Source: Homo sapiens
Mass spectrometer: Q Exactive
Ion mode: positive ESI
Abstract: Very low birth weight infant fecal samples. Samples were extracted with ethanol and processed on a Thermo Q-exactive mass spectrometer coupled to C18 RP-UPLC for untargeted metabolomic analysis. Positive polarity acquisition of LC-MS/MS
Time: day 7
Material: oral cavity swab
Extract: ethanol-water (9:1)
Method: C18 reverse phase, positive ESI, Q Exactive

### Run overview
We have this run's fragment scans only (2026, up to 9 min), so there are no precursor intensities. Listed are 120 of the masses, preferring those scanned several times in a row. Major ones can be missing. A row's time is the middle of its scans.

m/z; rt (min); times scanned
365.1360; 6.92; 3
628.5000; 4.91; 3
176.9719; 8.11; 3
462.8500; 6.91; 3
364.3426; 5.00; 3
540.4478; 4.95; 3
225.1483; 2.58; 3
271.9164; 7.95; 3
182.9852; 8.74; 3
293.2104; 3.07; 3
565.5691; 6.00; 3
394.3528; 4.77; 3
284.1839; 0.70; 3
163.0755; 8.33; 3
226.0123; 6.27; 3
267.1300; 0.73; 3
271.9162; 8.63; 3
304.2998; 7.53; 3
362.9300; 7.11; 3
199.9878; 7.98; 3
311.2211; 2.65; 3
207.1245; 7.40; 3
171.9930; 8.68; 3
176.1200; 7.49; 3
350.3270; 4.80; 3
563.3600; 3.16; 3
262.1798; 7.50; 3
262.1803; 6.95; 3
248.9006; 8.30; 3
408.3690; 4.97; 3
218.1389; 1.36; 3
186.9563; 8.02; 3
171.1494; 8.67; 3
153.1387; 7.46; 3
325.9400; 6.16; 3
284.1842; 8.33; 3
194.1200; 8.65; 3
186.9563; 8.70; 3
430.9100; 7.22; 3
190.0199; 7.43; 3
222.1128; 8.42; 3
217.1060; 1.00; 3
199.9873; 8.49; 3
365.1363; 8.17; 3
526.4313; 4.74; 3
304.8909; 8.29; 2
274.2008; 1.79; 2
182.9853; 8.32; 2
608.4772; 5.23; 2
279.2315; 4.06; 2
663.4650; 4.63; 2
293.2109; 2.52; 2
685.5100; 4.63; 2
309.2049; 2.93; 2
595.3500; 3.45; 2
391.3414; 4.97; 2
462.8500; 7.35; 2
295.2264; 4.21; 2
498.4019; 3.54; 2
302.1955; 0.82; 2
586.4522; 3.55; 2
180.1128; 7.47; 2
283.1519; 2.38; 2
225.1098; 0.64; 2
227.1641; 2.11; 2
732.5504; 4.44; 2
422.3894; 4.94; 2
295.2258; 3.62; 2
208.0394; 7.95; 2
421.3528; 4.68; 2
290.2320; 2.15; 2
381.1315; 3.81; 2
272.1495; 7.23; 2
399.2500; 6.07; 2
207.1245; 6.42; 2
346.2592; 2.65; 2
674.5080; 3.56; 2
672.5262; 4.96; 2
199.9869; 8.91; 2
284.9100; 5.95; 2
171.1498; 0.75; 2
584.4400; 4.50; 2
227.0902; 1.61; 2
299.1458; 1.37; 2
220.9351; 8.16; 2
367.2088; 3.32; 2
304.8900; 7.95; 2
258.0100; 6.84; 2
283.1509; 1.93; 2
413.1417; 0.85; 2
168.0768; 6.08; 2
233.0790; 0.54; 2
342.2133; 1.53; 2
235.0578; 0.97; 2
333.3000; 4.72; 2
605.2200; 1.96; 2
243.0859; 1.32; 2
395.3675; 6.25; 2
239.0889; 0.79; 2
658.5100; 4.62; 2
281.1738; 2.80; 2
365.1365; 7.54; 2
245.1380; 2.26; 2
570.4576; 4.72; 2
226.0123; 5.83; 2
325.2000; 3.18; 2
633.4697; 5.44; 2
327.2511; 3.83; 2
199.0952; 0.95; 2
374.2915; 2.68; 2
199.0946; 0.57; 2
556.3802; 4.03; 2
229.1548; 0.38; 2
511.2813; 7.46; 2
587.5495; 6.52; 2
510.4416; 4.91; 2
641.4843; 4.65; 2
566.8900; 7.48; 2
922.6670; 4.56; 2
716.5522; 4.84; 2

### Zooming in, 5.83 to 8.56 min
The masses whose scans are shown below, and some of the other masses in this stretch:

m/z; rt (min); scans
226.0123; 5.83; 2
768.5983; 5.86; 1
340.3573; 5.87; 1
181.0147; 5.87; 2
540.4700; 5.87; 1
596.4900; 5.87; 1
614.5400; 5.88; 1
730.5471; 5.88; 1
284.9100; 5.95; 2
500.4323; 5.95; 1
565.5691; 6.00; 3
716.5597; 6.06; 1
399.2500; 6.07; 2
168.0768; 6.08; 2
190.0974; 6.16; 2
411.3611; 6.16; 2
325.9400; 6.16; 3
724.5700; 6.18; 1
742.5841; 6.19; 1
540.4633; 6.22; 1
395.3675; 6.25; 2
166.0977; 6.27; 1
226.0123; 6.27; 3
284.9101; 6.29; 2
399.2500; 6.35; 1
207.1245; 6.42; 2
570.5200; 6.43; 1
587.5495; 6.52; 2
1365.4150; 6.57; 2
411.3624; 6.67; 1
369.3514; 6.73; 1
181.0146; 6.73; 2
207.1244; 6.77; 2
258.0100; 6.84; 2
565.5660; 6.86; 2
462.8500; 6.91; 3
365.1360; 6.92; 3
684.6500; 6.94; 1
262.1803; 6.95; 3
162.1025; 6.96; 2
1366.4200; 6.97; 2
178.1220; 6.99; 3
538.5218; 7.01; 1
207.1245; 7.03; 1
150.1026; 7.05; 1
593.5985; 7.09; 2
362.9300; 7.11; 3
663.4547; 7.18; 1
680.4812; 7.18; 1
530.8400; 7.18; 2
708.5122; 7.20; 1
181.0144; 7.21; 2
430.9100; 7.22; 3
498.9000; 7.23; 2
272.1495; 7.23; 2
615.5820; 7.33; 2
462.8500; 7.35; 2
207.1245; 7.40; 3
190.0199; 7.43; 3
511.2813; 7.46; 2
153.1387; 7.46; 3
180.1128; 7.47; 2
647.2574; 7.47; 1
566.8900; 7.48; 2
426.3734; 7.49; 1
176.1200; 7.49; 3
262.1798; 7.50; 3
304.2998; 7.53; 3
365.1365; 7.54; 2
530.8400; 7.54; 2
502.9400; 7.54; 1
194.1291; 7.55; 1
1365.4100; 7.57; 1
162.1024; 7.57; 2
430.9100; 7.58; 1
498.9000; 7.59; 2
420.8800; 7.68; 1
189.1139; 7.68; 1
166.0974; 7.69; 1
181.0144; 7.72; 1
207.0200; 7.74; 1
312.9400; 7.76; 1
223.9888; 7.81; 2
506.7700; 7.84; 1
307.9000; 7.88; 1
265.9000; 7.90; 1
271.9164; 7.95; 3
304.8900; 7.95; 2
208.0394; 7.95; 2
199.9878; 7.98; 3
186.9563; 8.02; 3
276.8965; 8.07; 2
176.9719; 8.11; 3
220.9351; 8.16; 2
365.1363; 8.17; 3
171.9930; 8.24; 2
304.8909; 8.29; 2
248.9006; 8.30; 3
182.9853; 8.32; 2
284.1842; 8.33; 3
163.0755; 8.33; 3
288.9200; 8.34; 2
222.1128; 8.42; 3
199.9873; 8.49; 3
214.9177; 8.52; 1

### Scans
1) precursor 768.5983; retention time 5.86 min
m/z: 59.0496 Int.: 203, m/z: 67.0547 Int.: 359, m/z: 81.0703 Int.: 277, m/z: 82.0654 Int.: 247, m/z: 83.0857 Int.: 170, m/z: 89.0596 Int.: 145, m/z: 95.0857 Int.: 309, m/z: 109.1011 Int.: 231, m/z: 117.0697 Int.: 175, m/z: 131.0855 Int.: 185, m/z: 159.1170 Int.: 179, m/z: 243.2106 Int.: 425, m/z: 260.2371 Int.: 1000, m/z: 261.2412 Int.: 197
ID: A weak lead: HexCer 38:3;O3, C44H81NO9, [M+H]+. (p = 0.86).
Assigned peaks:
  59.0496 C3H7O+
  67.0547 C5H7+
  81.0703 C6H9+
  82.0654 C5H8N+
  83.0857 C6H11+
  95.0857 C7H11+
  109.1011 C8H13+
  117.0697 C9H9+
  131.0855 C10H11+
  159.1170 C12H15+
  243.2106 C18H27+
  260.2371 C18H30N+

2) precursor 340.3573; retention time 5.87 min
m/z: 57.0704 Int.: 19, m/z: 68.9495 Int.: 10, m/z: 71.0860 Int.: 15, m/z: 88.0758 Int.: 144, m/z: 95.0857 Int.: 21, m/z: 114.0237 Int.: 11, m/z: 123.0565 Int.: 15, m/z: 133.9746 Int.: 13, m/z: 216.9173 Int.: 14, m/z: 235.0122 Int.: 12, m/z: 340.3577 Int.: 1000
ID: Likely formula C22H45NO ([M+H]+, ion C22H46NO+). (p = 0.94).
Assigned peaks:
  57.0704 C4H9+
  71.0860 C5H11+
  88.0758 C4H10NO+
  95.0857 C7H11+
  340.3577 C22H46NO+ (precursor)

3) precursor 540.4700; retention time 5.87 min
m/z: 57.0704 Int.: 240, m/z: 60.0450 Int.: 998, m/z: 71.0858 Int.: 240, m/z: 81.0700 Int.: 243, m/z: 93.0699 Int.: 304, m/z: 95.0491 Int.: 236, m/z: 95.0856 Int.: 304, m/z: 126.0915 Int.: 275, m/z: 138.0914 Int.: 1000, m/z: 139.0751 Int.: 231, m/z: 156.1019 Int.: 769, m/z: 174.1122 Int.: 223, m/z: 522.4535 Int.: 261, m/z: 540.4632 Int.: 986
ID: By mass alone: 95.0856 C7H11+, 93.0699 C7H9+, 81.0700 C6H9+, 71.0858 C5H11+, 60.0450 C2H6NO+, 57.0704 C4H9+.

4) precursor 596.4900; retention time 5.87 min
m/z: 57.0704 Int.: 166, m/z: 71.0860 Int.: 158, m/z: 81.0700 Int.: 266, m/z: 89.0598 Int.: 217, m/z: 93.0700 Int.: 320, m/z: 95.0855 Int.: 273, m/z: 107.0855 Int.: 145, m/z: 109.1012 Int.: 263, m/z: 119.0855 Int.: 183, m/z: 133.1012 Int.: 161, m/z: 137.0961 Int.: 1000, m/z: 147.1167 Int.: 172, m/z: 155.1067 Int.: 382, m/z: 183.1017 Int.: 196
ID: Likely formula C35H62O6 ([M+NH4]+, ion C35H66NO6+). A better scan would help confirm this. (p = 0.85).
Assigned peaks:
  57.0704 C4H9+
  71.0860 C5H11+
  81.0700 C6H9+
  93.0700 C7H9+
  95.0855 C7H11+
  107.0855 C8H11+
  109.1012 C8H13+
  119.0855 C9H11+
  133.1012 C10H13+
  137.0961 C9H13O+
  147.1167 C11H15+
  155.1067 C9H15O2+
  183.1017 C10H15O3+

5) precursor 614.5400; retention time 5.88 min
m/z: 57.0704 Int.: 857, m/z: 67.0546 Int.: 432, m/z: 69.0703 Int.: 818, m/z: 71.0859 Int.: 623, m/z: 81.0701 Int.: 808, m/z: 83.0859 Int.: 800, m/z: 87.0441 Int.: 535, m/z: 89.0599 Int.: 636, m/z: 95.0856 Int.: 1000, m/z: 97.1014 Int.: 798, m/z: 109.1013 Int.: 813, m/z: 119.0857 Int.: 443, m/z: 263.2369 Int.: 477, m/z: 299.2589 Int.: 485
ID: By mass alone: 119.0857 C9H11+, 109.1013 C8H13+, 97.1014 C7H13+, 95.0856 C7H11+, 89.0599 C4H9O2+, 87.0441 C4H7O2+, 83.0859 C6H11+, 81.0701 C6H9+, 71.0859 C5H11+, 69.0703 C5H9+, 67.0546 C5H7+, 57.0704 C4H9+.

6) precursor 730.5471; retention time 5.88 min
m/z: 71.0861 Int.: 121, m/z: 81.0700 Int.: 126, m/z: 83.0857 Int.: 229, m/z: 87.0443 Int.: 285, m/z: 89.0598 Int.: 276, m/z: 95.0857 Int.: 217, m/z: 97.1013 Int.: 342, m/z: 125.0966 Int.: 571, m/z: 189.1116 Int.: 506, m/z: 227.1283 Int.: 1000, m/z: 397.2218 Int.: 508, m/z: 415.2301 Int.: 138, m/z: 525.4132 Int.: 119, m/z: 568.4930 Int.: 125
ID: Best ion formula, uncertain: C40H76NO10+. (p = 0.63).
Assigned peaks:
  71.0861 C5H11+
  81.0700 C6H9+
  83.0857 C6H11+
  87.0443 C4H7O2+
  95.0857 C7H11+
  97.1013 C7H13+
  125.0966 C8H13O+
  189.1116 C9H17O4+
  227.1283 C12H19O4+
  397.2218 C21H33O7+
  415.2301 C21H35O8+
  525.4132 C31H57O6+
  568.4930 C34H66NO5+

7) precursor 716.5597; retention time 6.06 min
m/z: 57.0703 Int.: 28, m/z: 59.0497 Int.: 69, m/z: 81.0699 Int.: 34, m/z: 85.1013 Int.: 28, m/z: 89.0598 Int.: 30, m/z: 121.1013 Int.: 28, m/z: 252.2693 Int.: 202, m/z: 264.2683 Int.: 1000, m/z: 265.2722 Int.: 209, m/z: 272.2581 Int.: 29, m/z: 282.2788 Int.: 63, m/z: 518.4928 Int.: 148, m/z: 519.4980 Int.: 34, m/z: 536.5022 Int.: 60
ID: Formula only (level 4): C40H78NO7P, [M+H]+.
Assigned peaks:
  59.0497 C3H7O+
  252.2693 C17H34N+
  264.2683 C18H34N+
  282.2788 C18H36NO+
  518.4928 C34H64NO2+
  536.5022 C34H66NO3+

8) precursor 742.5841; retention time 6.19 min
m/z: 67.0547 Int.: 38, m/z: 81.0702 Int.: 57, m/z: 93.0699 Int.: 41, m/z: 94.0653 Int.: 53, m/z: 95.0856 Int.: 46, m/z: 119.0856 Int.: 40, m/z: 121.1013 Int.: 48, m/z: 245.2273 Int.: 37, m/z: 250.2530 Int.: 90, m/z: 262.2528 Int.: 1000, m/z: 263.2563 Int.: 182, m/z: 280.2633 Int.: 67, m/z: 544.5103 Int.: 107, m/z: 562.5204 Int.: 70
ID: [M+H]+ of HexCer 36:2;O3, C42H79NO9. (p = 0.96).
Assigned peaks:
  81.0702 C6H9+
  93.0699 C7H9+
  94.0653 C6H8N+
  95.0856 C7H11+
  119.0856 C9H11+
  121.1013 C9H13+
  250.2530 C17H32N+
  262.2528 C18H32N+
  280.2633 C18H34NO+
  544.5103 C36H66NO2+
  562.5204 C36H68NO3+

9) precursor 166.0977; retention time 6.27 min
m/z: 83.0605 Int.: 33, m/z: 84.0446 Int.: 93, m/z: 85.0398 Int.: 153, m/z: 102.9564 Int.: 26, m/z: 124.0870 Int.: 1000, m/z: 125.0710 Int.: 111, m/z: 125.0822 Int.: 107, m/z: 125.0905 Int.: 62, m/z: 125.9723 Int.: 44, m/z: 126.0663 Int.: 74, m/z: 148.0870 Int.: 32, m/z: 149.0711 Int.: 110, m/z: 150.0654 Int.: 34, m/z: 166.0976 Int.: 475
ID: The ion is C8H12N3O+. (p = 1.00).
Assigned peaks:
  84.0446 C4H6NO+ loss of C4H6N2
  85.0398 C3H5N2O+ loss of C5H7N
  124.0870 C6H10N3+ loss of C2H2O
  125.0710 C6H9N2O+ loss of C2H3N
  126.0663 C5H8N3O+ loss of C3H4
  149.0711 C8H9N2O+ loss of NH3
  166.0976 C8H12N3O+ (precursor)

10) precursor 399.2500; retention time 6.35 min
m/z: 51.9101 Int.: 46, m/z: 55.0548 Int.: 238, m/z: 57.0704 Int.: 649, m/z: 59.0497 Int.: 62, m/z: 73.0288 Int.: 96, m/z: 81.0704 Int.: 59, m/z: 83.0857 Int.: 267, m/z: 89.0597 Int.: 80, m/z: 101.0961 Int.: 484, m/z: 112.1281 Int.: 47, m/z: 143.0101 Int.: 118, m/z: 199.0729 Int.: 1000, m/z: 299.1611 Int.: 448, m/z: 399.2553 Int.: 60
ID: Best structure, with high confidence: Tri(butoxyethyl)phosphate, CCCCOCCOP(=O)(OCCOCCCC)OCCOCCCC (C18H39O7P, [M+H]+). (p = 0.96). Likely class: Organic phosphoric acids and derivatives.
Assigned peaks:
  55.0548 C4H7+
  57.0704 C4H9+ (piece *CCCC)
  59.0497 C3H7O+
  73.0288 C3H5O2+
  81.0704 C6H9+
  83.0857 C6H11+
  89.0597 C4H9O2+
  101.0961 C6H13O+ (piece *CCOCCCC)
  143.0101 C2H8O5P+
  199.0729 C6H16O5P+
  299.1611 C12H28O6P+ (piece *OP(=O)(OCCOCCCC)OCCOCCCC)
  399.2553 C18H40O7P+ (precursor)
Ranked candidates for C18H39O7P [M+H]+:
  Tri(butoxyethyl)phosphate, CCCCOCCOP(=O)(OCCOCCCC)OCCOCCCC (0.96)
  something else (0.04)

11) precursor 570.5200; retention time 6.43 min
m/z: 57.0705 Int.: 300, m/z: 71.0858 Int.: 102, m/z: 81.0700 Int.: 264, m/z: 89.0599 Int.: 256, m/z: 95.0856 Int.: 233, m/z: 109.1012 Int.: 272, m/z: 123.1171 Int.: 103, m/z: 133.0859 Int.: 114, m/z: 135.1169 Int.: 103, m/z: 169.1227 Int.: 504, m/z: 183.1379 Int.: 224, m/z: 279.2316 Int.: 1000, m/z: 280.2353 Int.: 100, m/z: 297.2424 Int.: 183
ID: The ion is C36H69NNaO2+. Another ion of the same compound would help confirm this. (p = 0.91).
Assigned peaks:
  57.0705 C4H9+
  71.0858 C5H11+
  81.0700 C6H9+
  95.0856 C7H11+
  109.1012 C8H13+
  123.1171 C9H15+
  135.1169 C10H15+
  169.1227 C10H17O2+
  183.1379 C11H19O2+
  279.2316 C18H31O2+

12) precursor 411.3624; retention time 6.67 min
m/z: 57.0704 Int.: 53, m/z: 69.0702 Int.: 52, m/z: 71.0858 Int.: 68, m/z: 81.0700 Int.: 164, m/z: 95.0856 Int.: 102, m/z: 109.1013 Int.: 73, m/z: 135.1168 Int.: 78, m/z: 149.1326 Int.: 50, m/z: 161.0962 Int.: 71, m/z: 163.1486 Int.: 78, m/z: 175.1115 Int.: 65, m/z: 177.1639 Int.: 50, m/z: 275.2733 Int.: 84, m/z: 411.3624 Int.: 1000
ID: The ion is C29H47O+. (p = 0.99). Likely class: Steroids and steroid derivatives.
Assigned peaks:
  57.0704 C4H9+
  69.0702 C5H9+
  71.0858 C5H11+
  81.0700 C6H9+
  95.0856 C7H11+
  109.1013 C8H13+
  135.1168 C10H15+
  149.1326 C11H17+
  161.0962 C11H13O+
  163.1486 C12H19+
  175.1115 C12H15O+
  177.1639 C13H21+
  275.2733 C20H35+
  411.3624 C29H47O+ (precursor)
Ranked candidates for C29H46O [M+H]+:
  Stigmasta-4,6-dien-3-one, CCC(CCC(C)C1CCC2C3C=CC4=CC(=O)CCC4(C)C3CCC12C)C(C)C (0.28)
  Stigmasta-3,5-dien-7-one, CCC(CCC(C)C1CCC2C3C(=O)C=C4C=CCCC4(C)C3CCC12C)C(C)C (0.08)
  2,4-Methylene cholesterol, C=C1CC2(C)C(=CCC3C2CCC2(C)C(C(C)CCCC(C)C)CCC32)C(=C)C1O (0.03)
  something else (0.61)

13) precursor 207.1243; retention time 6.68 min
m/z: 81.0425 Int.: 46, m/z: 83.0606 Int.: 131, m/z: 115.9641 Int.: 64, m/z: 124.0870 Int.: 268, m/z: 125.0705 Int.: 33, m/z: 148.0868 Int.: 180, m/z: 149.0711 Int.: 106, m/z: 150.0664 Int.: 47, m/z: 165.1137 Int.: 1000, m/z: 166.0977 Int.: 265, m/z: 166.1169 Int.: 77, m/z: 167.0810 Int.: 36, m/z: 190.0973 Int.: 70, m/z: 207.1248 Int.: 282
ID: The ion is C10H15N4O+. (p = 0.95).
Assigned peaks:
  83.0606 C4H7N2+
  124.0870 C6H10N3+ loss of C4H5NO
  148.0868 C8H10N3+ loss of C2H5NO
  149.0711 C8H9N2O+ loss of C2H6N2
  150.0664 C7H8N3O+ loss of C3H7N
  165.1137 C8H13N4+ loss of C2H2O
  166.0977 C8H12N3O+ loss of C2H3N
  190.0973 C10H12N3O+ loss of NH3
  207.1248 C10H15N4O+ (precursor)

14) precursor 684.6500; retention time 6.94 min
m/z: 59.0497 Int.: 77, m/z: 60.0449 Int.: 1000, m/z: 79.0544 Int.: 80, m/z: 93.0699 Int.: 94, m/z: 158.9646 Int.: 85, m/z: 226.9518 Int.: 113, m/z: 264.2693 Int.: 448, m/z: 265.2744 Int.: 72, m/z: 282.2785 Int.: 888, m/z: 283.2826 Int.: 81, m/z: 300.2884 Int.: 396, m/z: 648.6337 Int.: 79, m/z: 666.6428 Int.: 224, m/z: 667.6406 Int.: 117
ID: The ion is C42H86NO5+. (p = 1.00). Likely class: Sphingolipids.
Assigned peaks:
  59.0497 C3H7O+
  60.0449 C2H6NO+
  79.0544 C6H7+
  93.0699 C7H9+
  264.2693 C18H34N+
  282.2785 C18H36NO+
  300.2884 C18H38NO2+
  666.6428 C42H84NO4+ loss of H2O

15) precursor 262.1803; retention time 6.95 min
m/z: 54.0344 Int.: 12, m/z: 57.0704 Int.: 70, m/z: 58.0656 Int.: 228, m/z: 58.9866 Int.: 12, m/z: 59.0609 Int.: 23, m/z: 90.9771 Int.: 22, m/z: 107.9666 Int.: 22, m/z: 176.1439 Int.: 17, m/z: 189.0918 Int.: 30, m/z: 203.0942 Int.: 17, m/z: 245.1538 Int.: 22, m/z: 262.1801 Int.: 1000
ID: The ion is C16H24NO2+. (p = 1.00).
Assigned peaks:
  54.0344 C3H4N+
  57.0704 C4H9+
  58.0656 C3H8N+
  176.1439 C12H18N+ loss of C4H6O2
  189.0918 C12H13O2+ loss of C4H11N
  245.1538 C16H21O2+ loss of NH3
  262.1801 C16H24NO2+ (precursor)

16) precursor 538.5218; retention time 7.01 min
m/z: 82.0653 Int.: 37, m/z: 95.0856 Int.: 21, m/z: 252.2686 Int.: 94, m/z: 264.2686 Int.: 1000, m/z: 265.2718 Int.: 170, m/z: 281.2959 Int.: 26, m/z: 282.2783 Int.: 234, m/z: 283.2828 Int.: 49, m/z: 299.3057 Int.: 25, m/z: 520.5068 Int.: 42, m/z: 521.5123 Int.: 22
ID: Lipid: Cer 18:1;O2/16:0 (C34H67NO3, [M+H]+).
Assigned peaks:
  252.2686 C17H34N+
  264.2686 C18H34N+
  282.2783 C18H36NO+
  520.5068 C34H66NO2+ loss of H2O

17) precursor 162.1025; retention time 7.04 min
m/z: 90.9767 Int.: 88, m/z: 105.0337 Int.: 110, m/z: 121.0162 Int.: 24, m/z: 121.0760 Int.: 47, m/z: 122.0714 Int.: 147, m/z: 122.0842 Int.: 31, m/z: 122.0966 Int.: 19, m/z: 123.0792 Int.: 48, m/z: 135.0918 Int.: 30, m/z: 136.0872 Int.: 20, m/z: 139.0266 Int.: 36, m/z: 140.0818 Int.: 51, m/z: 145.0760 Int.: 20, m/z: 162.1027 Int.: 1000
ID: The ion is C9H12N3+. (p = 0.96).
Assigned peaks:
  121.0760 C7H9N2+ loss of C2H3N
  122.0714 C6H8N3+ loss of C3H4
  122.0842 C7H10N2+•
  122.0966 C8H12N+ loss of CN2
  123.0792 C6H9N3+•
  135.0918 C8H11N2+ loss of HCN
  136.0872 C7H10N3+ loss of C2H2
  145.0760 C9H9N2+ loss of NH3
  162.1027 C9H12N3+ (precursor)

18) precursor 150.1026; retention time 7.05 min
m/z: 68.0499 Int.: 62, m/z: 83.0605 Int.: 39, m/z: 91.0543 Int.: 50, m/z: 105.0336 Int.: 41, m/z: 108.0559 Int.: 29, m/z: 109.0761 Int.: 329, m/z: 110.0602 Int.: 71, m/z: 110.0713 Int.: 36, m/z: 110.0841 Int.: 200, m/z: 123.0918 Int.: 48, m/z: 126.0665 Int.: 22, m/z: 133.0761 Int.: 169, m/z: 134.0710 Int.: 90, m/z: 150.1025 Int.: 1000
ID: The ion is C8H12N3+. (p = 1.00).
Assigned peaks:
  68.0499 C4H6N+ loss of C4H6N2
  83.0605 C4H7N2+ loss of C4H5N
  91.0543 C7H7+ loss of CH5N3
  108.0559 C5H6N3+ loss of C3H6
  109.0761 C6H9N2+ loss of C2H3N
  110.0713 C5H8N3+ loss of C3H4
  123.0918 C7H11N2+ loss of HCN
  133.0761 C8H9N2+ loss of NH3
  134.0710 C7H8N3+ loss of CH4
  150.1025 C8H12N3+ (precursor)

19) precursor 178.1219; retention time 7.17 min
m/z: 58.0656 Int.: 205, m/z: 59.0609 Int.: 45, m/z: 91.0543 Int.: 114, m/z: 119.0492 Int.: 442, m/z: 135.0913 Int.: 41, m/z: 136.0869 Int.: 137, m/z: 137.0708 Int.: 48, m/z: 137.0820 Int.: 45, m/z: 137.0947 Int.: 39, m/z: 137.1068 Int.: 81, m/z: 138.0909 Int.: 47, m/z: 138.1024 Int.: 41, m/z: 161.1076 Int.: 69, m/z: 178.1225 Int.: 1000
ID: The ion is C11H16NO+. (p = 1.00).
Assigned peaks:
  58.0656 C3H8N+
  91.0543 C7H7+ loss of C4H9NO
  119.0492 C8H7O+ loss of C3H9N
  138.0909 C8H12NO+ loss of C3H4
  178.1225 C11H16NO+ (precursor)
Ranked candidates for C11H16NO [M]+:
  (2-formylphenyl)methyl-trimethylazanium, C[N+](C)(C)Cc1ccccc1C=O (0.08)
  (3-formylphenyl)methyl-trimethylazanium, C[N+](C)(C)Cc1cccc(C=O)c1 (0.05)
  something else (0.87)

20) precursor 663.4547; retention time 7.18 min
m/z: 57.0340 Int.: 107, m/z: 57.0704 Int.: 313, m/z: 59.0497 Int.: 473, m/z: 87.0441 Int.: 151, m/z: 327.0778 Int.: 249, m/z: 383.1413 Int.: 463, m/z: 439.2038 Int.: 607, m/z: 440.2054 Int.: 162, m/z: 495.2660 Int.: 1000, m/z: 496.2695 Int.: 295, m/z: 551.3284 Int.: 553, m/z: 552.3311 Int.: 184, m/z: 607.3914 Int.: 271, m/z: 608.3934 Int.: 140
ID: Tentative: Tris(2,4-di-tert-butylphenyl)phosphate (C42H63O4P, [M+H]+), CC(C)(C)c1ccc(OP(=O)(Oc2ccc(C(C)(C)C)cc2C(C)(C)C)Oc2ccc(C(C)(C)C)cc2C(C)(C)C)c(C(C)(C)C)c1, or a close isomer. (Organic acids and derivatives / Organic phosphoric acids and derivatives).
Assigned peaks:
  327.0778 C18H16O4P+
  383.1413 C22H24O4P+
  439.2038 C26H32O4P+
  495.2660 C30H40O4P+
  551.3284 C34H48O4P+
  607.3914 C38H56O4P+ loss of C4H8

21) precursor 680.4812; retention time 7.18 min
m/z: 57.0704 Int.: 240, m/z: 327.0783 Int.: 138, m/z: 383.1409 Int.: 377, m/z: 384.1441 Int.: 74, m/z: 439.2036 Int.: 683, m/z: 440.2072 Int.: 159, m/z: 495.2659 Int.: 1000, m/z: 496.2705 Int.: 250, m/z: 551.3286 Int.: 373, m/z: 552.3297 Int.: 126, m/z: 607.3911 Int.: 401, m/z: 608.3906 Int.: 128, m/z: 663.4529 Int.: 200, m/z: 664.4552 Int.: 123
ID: Appears at about the same time as scan 20, and the two masses fit one molecule, C42H63O4P, as [M+H]+ there and [M+NH4]+ here. [M+NH4]+ of C42H63O4P, probably Tris(2,4-di-tert-butylphenyl)phosphate, CC(C)(C)c1ccc(OP(=O)(Oc2ccc(C(C)(C)C)cc2C(C)(C)C)Oc2ccc(C(C)(C)C)cc2C(C)(C)C)c(C(C)(C)C)c1. (p = 0.86). Likely class: Organic phosphoric acids and derivatives.
Assigned peaks:
  57.0704 C4H9+ (piece *C(C)(C)C)
  327.0783 C18H16O4P+
  383.1409 C22H24O4P+
  439.2036 C26H32O4P+
  495.2659 C30H40O4P+
  551.3286 C34H48O4P+
  607.3911 C38H56O4P+ loss of C4H11N
  608.3906 C37H55NO4P+ loss of C5H12
  663.4529 C42H64O4P+ loss of NH3
Ranked candidates for C42H63O4P [M+NH4]+:
  Tris(2,4-di-tert-butylphenyl)phosphate, CC(C)(C)c1ccc(OP(=O)(Oc2ccc(C(C)(C)C)cc2C(C)(C)C)Oc2ccc(C(C)(C)C)cc2C(C)(C)C)c(C(C)(C)C)c1 (0.86)
  something else (0.14)

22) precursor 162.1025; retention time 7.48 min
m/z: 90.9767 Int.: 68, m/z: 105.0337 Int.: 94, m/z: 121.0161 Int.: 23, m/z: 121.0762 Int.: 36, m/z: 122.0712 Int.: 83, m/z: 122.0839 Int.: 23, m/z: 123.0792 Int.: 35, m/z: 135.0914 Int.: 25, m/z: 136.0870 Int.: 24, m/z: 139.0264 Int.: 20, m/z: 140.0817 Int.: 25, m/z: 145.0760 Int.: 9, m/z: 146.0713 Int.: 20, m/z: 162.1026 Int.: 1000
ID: The ion is C9H12N3+. (p = 0.96).
Assigned peaks:
  121.0762 C7H9N2+ loss of C2H3N
  122.0712 C6H8N3+ loss of C3H4
  122.0839 C7H10N2+•
  123.0792 C6H9N3+•
  135.0914 C8H11N2+ loss of HCN
  136.0870 C7H10N3+ loss of C2H2
  145.0760 C9H9N2+ loss of NH3
  146.0713 C8H8N3+ loss of CH4
  162.1026 C9H12N3+ (precursor)

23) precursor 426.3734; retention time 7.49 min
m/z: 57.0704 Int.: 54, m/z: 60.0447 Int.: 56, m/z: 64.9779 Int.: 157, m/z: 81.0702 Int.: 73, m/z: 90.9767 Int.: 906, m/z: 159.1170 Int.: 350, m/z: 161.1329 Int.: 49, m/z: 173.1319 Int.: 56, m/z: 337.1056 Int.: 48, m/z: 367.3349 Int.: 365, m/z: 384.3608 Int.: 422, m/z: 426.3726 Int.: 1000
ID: Best ion formula, uncertain: C29H48NO+. A better scan would help confirm this. (p = 0.74).
Assigned peaks:
  57.0704 C4H9+
  60.0447 C2H6NO+
  81.0702 C6H9+
  159.1170 C12H15+
  161.1329 C12H17+
  173.1319 C13H17+
  367.3349 C27H43+ loss of C2H5NO
  384.3608 C27H46N+ loss of C2H2O
  426.3726 C29H48NO+ (precursor)

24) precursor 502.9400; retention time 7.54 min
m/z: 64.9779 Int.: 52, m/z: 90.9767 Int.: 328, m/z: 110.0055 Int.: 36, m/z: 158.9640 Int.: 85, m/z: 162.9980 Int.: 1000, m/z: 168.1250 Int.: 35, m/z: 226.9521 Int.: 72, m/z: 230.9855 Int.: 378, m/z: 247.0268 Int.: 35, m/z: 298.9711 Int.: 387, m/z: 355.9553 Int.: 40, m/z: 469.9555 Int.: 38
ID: Reads as inorganic or metal-containing ion. (p = 0.80)

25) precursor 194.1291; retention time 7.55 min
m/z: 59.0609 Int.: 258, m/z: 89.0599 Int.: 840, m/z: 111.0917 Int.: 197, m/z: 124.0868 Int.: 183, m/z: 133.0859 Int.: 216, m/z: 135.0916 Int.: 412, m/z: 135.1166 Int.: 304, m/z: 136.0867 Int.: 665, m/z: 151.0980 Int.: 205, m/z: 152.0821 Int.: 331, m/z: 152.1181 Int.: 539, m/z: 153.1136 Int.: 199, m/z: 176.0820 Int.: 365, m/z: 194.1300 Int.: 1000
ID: Likely formula C10H15N3O ([M+H]+, ion C10H16N3O+). A better scan would help confirm this. (p = 0.75).
Assigned peaks:
  59.0609 C2H7N2+
  111.0917 C6H11N2+ loss of C4H5NO
  124.0868 C6H10N3+ loss of C4H6O
  135.0916 C8H11N2+ loss of C2H5NO
  136.0867 C7H10N3+ loss of C3H6O
  152.0821 C7H10N3O+ loss of C3H6
  152.1181 C8H14N3+ loss of C2H2O
  194.1300 C10H16N3O+ (precursor)

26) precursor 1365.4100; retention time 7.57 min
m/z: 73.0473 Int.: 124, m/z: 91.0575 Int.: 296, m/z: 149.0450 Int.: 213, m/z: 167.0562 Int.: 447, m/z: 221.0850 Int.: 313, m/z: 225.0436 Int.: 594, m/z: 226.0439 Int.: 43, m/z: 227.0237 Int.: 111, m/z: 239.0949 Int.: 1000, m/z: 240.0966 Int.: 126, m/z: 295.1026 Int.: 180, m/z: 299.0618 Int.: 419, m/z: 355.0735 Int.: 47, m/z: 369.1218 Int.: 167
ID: Reads as siloxane background ion. (p = 0.95)

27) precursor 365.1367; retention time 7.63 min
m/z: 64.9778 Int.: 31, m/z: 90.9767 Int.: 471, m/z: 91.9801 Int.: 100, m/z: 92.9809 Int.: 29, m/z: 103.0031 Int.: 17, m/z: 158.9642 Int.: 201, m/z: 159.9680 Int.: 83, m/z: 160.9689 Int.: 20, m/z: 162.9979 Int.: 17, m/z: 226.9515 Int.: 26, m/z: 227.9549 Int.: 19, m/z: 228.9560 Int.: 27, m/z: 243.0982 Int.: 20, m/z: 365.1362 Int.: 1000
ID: Best ion formula, uncertain: C20H22NaO5+. Another ion of the same compound would help confirm this.

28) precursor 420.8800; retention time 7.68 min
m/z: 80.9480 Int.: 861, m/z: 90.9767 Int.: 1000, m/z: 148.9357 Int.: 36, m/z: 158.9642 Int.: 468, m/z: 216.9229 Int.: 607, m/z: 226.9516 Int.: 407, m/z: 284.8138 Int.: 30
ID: Reads as inorganic or metal-containing ion. (p = 0.80)

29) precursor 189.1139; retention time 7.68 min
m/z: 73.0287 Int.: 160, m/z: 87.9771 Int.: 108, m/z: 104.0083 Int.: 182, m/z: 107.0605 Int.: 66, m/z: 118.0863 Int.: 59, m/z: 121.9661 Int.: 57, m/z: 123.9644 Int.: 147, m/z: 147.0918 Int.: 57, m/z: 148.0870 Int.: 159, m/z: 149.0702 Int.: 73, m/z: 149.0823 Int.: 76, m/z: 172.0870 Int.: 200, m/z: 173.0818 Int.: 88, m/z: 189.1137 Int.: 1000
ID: The ion is C10H13N4+. A better scan would help confirm this.

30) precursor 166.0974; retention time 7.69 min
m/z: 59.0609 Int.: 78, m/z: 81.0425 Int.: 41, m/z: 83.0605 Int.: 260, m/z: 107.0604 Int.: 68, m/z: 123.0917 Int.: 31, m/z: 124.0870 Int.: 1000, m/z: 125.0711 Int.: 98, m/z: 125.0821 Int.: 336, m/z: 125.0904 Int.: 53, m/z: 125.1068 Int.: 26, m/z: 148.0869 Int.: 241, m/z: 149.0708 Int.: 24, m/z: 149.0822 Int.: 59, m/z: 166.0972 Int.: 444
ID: Likely formula C8H11N3O ([M+H]+, ion C8H12N3O+). (p = 0.88).
Assigned peaks:
  59.0609 C2H7N2+
  83.0605 C4H7N2+ loss of C4H5NO
  107.0604 C6H7N2+ loss of C2H5NO
  124.0870 C6H10N3+ loss of C2H2O
  125.0711 C6H9N2O+ loss of C2H3N
  148.0869 C8H10N3+ loss of H2O
  166.0972 C8H12N3O+ (precursor)
Ranked candidates for C8H11N3O [M+H]+:
  N-(2,5-dimethylpyrimidin-4-yl)acetamide, CC(=O)Nc1nc(C)ncc1C (in silico) (0.09)
  CC(=O)Nc1cnc(C)nc1C (in silico) (0.04)
  CC(=O)Nc1nc(C)cnc1C (in silico) (0.04)
  something else (0.83)

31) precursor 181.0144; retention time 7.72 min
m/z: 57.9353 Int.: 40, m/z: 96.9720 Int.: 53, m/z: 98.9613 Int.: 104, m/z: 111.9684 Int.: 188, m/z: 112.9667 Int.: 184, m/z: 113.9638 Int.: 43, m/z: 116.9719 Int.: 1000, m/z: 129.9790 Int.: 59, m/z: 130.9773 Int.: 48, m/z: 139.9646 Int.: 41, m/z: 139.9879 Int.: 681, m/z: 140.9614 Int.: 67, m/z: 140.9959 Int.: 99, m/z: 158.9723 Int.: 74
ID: Reads as inorganic or metal-containing ion. (p = 0.80)

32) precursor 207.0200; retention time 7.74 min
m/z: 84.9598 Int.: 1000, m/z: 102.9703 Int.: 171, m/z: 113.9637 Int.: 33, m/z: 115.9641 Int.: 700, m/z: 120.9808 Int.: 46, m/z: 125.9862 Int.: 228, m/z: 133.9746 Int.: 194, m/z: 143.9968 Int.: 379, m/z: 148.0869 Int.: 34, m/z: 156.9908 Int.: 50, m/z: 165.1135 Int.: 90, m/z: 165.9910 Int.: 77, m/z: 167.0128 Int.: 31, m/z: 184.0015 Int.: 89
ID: Reads as inorganic or metal-containing ion. (p = 0.80)

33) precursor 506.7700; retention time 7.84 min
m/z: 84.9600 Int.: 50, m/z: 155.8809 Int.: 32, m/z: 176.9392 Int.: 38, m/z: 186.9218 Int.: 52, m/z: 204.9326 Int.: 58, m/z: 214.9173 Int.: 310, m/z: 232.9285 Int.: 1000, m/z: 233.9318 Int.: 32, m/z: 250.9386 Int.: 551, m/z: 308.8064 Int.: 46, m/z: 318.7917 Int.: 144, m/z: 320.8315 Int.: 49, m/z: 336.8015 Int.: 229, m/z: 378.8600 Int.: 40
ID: Reads as inorganic or metal-containing ion. (p = 0.80)

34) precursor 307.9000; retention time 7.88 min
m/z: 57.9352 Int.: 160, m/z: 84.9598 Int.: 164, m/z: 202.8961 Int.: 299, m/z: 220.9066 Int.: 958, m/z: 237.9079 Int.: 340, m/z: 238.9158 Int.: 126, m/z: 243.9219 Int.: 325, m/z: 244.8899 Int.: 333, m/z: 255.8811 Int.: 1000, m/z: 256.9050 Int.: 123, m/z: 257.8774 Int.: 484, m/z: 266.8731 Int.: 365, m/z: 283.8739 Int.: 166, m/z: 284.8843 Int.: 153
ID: Reads as inorganic or metal-containing ion. (p = 0.80)

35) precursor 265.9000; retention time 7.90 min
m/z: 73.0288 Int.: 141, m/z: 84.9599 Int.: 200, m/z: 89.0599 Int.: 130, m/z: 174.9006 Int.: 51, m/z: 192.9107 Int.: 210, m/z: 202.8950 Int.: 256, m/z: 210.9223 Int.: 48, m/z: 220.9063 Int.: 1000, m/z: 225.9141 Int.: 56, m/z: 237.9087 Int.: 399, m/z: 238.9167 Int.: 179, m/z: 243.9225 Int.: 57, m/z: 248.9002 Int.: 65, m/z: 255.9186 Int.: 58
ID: Reads as inorganic or metal-containing ion. (p = 0.80)

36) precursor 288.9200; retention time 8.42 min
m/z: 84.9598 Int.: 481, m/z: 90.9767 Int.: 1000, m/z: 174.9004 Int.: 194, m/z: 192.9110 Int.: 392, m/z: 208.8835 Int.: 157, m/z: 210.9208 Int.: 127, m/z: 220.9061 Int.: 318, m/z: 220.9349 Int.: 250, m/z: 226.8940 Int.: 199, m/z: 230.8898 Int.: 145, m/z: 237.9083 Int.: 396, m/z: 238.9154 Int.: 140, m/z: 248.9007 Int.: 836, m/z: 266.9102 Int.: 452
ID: Reads as inorganic or metal-containing ion. (p = 0.80)

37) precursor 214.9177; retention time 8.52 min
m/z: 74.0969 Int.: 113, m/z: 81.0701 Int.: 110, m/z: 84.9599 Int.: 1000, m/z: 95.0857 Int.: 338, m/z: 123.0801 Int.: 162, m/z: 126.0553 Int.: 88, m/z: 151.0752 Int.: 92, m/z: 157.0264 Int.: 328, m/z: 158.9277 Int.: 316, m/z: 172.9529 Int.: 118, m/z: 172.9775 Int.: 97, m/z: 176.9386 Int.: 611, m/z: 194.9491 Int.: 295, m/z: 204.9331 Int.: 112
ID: No annotation.

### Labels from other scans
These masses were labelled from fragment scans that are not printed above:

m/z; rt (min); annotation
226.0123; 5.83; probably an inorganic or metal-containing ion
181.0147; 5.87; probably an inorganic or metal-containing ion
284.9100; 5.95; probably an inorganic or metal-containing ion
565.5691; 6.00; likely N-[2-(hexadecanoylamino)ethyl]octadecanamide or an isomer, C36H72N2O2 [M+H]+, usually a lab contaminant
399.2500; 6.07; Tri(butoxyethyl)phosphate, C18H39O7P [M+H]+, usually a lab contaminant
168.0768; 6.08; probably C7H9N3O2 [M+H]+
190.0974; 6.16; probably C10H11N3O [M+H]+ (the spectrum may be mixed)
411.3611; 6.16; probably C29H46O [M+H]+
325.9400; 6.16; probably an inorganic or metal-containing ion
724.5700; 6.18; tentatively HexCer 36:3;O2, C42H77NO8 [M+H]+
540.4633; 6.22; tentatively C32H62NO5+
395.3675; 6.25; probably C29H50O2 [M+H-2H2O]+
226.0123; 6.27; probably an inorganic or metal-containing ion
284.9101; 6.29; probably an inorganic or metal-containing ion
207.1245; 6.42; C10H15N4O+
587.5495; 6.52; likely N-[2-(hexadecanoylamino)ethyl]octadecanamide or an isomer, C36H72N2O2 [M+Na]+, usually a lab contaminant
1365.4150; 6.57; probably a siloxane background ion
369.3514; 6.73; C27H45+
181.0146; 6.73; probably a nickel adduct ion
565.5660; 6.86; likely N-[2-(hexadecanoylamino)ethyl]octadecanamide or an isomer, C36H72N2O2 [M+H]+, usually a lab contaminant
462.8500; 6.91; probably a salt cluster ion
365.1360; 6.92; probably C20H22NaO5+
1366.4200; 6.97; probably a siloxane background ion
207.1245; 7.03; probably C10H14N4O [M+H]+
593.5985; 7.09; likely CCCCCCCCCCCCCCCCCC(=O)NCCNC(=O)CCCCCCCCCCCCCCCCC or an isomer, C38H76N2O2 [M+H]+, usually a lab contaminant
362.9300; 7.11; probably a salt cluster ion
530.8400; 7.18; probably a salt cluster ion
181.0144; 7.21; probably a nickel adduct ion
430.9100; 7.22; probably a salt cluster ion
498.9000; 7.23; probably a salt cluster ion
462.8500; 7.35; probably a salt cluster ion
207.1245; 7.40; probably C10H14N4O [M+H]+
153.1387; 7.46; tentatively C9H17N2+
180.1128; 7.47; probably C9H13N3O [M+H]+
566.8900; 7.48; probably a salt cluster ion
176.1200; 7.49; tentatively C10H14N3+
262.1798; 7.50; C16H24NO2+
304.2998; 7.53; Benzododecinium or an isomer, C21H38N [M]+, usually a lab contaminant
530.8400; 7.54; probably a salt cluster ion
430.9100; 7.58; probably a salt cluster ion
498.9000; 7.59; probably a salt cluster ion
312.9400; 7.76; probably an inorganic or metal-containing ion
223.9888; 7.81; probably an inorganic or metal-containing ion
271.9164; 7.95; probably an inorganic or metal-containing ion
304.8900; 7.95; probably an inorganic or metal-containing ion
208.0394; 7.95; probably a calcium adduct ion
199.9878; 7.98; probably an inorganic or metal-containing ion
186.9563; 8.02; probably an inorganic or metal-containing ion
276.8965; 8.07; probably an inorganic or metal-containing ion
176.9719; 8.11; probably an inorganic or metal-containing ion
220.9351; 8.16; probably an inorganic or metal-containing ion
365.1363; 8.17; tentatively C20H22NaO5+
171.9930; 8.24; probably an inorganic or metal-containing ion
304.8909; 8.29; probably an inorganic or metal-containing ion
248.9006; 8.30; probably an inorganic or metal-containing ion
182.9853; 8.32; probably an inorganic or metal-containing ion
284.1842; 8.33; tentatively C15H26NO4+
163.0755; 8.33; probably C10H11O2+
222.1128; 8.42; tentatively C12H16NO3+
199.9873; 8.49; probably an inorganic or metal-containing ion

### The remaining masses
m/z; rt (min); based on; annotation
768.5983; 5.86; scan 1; tentatively HexCer 38:3;O3, C44H81NO9 [M+H]+
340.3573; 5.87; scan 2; probably C22H45NO [M+H]+
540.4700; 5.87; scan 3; unassigned
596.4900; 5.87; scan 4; probably C35H62O6 [M+NH4]+
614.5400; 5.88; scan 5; unassigned
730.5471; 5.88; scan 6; tentatively C40H76NO10+
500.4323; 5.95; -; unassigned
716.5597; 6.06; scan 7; probably C40H78NO7P [M+H]+
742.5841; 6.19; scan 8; HexCer 36:2;O3, C42H79NO9 [M+H]+
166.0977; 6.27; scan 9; C8H12N3O+
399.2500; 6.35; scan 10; Tri(butoxyethyl)phosphate, C18H39O7P [M+H]+, usually a lab contaminant
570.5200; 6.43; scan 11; probably C36H69NNaO2+
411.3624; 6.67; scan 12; C29H47O+
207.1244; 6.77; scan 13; C10H15N4O+
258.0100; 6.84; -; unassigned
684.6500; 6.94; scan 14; C42H86NO5+
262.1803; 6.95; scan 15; C16H24NO2+
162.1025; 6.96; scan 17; C9H12N3+
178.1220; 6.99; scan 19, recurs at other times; C11H16NO+ (perhaps background, or a peak's tail)
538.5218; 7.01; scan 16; Cer 18:1;O2/16:0, C34H67NO3 [M+H]+
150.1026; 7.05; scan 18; C8H12N3+
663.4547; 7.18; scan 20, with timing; probably [M+H]+ of the molecule that gives 680.4812 (likely Tris(2,4-di-tert-butylphenyl)phosphate), usually a lab contaminant
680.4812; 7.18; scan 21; likely Tris(2,4-di-tert-butylphenyl)phosphate, C42H63O4P [M+NH4]+, usually a lab contaminant
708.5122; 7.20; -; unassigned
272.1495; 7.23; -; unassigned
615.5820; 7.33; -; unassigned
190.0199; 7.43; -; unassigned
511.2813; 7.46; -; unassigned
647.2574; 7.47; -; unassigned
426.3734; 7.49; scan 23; tentatively C29H48NO+
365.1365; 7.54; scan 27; tentatively C20H22NaO5+
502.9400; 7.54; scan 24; probably an inorganic or metal-containing ion
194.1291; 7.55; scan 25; probably C10H15N3O [M+H]+
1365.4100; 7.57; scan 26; probably a siloxane background ion
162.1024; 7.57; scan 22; C9H12N3+
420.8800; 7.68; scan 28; probably an inorganic or metal-containing ion
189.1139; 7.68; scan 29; probably C10H13N4+
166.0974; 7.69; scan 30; probably C8H11N3O [M+H]+
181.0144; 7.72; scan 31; probably an inorganic or metal-containing ion
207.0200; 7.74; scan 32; probably an inorganic or metal-containing ion
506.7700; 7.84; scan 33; probably an inorganic or metal-containing ion
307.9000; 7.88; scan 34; probably an inorganic or metal-containing ion
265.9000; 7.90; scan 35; probably an inorganic or metal-containing ion
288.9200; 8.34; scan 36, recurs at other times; probably an inorganic or metal-containing ion (perhaps background, or a peak's tail)
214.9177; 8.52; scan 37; unassigned

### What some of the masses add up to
- At 7.18 min, 2 masses probably come from one molecule, likely Tris(2,4-di-tert-butylphenyl)phosphate (C42H63O4P), usually a lab contaminant: 680.4812 [M+NH4]+ and 663.4547 [M+H]+.